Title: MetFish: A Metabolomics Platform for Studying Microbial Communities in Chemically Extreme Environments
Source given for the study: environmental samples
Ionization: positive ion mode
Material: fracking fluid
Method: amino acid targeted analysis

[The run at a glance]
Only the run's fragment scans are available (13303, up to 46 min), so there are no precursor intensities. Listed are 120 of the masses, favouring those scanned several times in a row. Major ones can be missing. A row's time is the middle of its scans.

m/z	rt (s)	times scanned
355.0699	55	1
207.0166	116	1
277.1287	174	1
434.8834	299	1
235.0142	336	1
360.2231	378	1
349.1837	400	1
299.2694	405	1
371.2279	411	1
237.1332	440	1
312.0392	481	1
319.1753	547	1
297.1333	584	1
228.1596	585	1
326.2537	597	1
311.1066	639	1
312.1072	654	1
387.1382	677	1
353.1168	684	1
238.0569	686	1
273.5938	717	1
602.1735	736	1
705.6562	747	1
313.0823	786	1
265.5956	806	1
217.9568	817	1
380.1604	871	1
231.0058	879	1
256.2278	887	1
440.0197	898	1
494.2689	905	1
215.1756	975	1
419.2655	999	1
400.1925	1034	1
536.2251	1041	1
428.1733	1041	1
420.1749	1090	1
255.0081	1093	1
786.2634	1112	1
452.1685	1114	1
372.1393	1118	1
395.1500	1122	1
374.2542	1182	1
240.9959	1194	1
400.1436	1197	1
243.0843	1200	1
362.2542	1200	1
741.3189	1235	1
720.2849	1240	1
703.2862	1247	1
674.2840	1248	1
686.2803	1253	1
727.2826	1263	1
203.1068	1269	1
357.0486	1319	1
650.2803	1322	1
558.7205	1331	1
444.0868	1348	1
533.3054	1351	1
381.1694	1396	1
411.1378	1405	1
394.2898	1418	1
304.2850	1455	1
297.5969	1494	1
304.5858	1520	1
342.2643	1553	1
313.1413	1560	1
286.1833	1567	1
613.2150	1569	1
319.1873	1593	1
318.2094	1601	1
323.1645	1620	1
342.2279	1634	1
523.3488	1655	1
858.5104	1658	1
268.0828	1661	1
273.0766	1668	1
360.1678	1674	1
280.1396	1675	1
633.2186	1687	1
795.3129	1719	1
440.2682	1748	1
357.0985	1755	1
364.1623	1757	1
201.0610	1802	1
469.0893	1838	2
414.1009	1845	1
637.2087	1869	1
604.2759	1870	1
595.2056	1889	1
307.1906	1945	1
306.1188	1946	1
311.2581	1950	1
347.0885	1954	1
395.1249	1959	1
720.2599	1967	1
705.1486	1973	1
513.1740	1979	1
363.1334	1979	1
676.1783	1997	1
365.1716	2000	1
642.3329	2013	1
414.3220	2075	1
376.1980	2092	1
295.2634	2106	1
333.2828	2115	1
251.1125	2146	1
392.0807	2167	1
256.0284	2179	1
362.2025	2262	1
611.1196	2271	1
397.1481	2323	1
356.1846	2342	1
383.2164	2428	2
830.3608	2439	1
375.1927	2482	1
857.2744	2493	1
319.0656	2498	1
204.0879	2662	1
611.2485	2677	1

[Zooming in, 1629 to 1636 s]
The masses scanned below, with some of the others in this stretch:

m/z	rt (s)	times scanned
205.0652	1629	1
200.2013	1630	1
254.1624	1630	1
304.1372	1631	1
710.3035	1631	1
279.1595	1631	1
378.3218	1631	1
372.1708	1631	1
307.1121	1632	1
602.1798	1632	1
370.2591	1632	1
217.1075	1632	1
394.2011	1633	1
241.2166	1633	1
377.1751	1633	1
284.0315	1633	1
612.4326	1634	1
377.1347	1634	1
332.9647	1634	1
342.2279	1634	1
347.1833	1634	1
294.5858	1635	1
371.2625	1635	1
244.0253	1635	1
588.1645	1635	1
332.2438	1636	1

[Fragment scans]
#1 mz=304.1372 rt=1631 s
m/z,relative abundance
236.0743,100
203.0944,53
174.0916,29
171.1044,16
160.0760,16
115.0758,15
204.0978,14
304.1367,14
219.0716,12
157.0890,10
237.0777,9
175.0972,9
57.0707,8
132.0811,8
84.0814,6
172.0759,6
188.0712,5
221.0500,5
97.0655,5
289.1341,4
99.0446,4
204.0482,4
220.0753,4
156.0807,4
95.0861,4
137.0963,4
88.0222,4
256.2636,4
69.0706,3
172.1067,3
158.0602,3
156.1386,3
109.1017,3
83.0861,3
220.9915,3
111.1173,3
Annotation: Fragments: 236.0743 C12H14NO2S+, 160.0760 C10H10NO+, 132.0811 C9H10N+, 115.0758 C6H11O2+, 84.0814 C5H10N+, 57.0707 C4H9+. Best ion formula, uncertain: C17H22NO2S+.

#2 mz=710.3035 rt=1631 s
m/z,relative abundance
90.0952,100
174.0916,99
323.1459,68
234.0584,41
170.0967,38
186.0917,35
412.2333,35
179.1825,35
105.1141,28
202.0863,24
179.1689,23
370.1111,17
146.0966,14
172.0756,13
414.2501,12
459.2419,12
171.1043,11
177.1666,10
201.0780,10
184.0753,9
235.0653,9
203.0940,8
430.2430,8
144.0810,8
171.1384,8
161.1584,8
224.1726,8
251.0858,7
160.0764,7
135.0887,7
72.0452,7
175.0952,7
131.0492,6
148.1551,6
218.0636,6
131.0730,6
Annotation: Small ions: 146.0966 C10H12N+, 144.0810 C10H10N+, 105.1141 C3H13N4+, 72.0452 C3H6NO+.

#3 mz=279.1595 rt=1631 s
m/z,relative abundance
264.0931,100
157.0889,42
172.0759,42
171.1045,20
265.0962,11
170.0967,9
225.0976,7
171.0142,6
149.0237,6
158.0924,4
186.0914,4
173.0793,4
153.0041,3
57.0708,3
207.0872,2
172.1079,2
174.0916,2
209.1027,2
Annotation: Likely formula C16H22O4 ([M+H]+, ion C16H23O4+).

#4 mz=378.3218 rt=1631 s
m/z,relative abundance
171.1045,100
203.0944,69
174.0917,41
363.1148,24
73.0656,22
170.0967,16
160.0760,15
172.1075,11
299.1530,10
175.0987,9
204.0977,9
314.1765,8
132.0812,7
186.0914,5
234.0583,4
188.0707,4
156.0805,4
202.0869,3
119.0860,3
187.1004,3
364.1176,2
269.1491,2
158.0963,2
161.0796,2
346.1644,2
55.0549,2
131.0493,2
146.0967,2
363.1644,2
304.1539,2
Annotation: Best ion formula, uncertain: C20H44NO5+. This ion alone may not settle the call.

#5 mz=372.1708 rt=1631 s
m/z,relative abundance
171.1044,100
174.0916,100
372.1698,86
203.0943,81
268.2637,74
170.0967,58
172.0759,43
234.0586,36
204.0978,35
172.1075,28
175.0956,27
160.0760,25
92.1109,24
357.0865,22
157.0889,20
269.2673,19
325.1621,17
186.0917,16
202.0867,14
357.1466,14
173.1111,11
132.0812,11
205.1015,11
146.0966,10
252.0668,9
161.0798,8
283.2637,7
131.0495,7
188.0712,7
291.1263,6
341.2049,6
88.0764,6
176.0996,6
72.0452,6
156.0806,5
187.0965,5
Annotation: Small ions: 146.0966 C10H12N+, 132.0812 C9H10N+, 88.0764 C4H10NO+, 72.0452 C3H6NO+.

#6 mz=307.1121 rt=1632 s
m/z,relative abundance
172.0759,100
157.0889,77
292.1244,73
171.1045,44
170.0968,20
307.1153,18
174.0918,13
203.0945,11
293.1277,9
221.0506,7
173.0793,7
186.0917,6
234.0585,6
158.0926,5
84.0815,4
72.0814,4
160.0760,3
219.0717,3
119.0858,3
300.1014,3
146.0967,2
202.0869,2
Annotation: Assigned product ions: 186.0917 C12H12NO+, 172.0759 C11H10NO+, 84.0815 C5H10N+. Best ion formula, uncertain: C15H19N2O3S+.

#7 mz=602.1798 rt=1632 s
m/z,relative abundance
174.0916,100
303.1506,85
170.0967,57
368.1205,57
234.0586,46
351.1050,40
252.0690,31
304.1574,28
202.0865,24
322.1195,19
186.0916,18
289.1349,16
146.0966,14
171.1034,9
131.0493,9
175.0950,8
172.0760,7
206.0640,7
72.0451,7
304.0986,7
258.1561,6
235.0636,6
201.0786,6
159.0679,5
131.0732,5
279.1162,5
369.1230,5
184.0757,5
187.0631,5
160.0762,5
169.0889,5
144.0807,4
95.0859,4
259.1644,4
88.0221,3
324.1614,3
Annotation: Small ions: 146.0966 C10H12N+, 72.0451 C3H6NO+.

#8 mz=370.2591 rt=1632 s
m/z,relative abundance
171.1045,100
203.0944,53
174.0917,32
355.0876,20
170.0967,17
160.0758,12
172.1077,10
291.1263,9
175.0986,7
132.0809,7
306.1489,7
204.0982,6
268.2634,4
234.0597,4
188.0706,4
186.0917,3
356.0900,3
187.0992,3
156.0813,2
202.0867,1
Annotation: Ion formula C20H36NO5+; adduct and structure open. This ion alone may not settle the call.

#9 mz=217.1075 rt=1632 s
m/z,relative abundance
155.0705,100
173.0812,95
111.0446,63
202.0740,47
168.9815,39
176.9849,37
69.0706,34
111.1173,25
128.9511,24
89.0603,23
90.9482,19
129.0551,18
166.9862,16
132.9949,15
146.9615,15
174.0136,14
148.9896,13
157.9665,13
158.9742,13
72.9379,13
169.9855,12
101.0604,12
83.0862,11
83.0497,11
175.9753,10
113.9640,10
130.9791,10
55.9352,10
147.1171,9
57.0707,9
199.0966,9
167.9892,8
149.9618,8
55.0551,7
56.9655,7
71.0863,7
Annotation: Formula candidates: C10H17O5+, score 0.80. The first would be C10H16O5 as [M+H]+. Small ions: 129.0551 C6H9O3+, 111.1173 C8H15+, 111.0446 C6H7O2+, 89.0603 C4H9O2+, 69.0706 C5H9+. Possible markers: 89.0603 (polyethylene glycol unit).

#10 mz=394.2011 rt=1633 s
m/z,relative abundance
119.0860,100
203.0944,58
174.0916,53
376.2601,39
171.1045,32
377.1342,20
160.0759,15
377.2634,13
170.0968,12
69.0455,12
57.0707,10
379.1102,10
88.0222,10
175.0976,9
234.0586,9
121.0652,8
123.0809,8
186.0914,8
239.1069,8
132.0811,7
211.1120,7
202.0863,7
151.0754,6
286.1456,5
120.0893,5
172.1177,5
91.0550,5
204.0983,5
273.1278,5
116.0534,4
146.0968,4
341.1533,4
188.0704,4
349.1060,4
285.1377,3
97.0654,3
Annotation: Formula candidates: C24H28NO4+, score 0.52. Under C24H28NO4+: fragment formulas: 160.0759 C10H10NO+, 119.0860 C9H11+, 57.0707 C4H9+.

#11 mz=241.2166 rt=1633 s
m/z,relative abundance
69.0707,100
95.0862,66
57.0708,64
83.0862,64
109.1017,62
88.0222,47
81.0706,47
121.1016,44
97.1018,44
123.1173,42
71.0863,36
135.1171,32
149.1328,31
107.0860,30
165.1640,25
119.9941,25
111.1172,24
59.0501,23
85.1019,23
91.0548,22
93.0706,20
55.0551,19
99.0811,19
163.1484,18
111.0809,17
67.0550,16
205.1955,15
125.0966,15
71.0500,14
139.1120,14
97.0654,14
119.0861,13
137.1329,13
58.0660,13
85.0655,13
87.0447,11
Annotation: Peaks explained: 95.0862 C7H11+, 69.0707 C5H9+, 57.0708 C4H9+. Ion formula C15H29O2+; adduct and structure open.

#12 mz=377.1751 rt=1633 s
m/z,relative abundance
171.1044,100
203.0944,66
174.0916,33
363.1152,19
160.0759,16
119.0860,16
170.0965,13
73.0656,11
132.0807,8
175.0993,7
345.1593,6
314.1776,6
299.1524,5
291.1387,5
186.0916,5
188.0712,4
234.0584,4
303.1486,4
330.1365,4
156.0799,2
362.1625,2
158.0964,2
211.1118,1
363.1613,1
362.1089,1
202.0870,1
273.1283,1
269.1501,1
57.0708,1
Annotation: Small ions: 119.0860 C9H11+, 73.0656 C4H9O+.

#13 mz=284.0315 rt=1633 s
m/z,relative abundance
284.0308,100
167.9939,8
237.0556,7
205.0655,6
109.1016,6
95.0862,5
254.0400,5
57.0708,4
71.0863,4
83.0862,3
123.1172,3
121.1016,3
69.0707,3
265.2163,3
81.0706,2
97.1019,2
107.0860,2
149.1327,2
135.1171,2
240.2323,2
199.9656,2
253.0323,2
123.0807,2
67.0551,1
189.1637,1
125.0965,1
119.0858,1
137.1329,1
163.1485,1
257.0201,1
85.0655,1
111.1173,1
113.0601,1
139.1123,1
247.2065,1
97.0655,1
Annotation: Small ions: 83.0862 C6H11+, 81.0706 C6H9+, 71.0863 C5H11+, 69.0707 C5H9+, 57.0708 C4H9+.

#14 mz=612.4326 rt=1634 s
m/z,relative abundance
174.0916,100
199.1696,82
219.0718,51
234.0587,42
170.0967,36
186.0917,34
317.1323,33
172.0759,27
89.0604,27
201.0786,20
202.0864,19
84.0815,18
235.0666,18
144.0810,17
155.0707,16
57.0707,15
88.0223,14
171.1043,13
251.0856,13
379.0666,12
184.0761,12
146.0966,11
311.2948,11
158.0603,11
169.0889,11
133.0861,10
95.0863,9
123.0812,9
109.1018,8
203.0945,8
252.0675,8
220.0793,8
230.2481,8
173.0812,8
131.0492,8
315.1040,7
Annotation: Small ions: 146.0966 C10H12N+, 144.0810 C10H10N+, 89.0604 C4H9O2+, 84.0815 C5H10N+, 57.0707 C4H9+. Possible markers: 89.0604 (polyethylene glycol unit), 84.0815 (lysine or pipecolate immonium).

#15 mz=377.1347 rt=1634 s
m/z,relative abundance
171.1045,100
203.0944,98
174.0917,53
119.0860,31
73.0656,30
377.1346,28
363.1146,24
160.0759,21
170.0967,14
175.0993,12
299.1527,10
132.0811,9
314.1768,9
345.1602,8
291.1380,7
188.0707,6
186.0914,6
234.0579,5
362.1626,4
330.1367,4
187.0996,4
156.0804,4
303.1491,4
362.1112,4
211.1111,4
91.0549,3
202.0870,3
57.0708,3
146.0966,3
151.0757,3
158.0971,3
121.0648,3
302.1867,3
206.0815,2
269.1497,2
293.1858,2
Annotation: Formula candidates: C18H21N2O7+, score 0.67. The first would be C18H20N2O7 as [M+H]+. Under C18H21N2O7+: assigned ions: 119.0860 C9H11+, 73.0656 C4H9O+.

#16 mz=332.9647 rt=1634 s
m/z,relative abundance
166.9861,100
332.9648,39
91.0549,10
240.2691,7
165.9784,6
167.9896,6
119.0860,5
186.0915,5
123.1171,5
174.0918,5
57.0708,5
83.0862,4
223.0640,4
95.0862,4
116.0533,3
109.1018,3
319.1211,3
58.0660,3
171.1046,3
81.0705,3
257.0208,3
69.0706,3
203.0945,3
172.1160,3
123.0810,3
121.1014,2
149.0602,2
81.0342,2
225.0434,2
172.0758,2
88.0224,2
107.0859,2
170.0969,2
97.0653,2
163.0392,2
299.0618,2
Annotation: Possibly a dimer of the ion at 166.9861. Small ions: 123.1171 C9H15+, 119.0860 C9H11+, 91.0549 C7H7+.

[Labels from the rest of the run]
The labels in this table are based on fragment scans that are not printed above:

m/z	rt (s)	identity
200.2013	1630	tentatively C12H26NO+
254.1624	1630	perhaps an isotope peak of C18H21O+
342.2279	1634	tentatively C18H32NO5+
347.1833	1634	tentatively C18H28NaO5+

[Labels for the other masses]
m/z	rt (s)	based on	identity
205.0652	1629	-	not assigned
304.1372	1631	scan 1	tentatively C17H22NO2S+
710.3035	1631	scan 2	not assigned
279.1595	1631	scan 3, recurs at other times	probably C16H22O4 [M+H]+ (perhaps background, or a peak's tail)
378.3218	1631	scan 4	tentatively C20H44NO5+
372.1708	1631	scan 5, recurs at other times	not assigned (perhaps background, or a peak's tail)
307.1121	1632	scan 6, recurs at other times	tentatively C15H19N2O3S+ (perhaps background, or a peak's tail)
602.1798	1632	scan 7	not assigned
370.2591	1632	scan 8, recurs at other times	probably C20H36NO5+ (perhaps background, or a peak's tail)
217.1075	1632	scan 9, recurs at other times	not assigned (perhaps background, or a peak's tail)
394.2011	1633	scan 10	not assigned
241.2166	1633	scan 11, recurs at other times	C15H29O2+ (perhaps background, or a peak's tail)
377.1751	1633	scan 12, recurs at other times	not assigned (perhaps background, or a peak's tail)
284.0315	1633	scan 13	not assigned
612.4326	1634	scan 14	not assigned
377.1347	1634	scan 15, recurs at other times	not assigned (perhaps background, or a peak's tail)
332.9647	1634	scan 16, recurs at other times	not assigned (perhaps background, or a peak's tail)
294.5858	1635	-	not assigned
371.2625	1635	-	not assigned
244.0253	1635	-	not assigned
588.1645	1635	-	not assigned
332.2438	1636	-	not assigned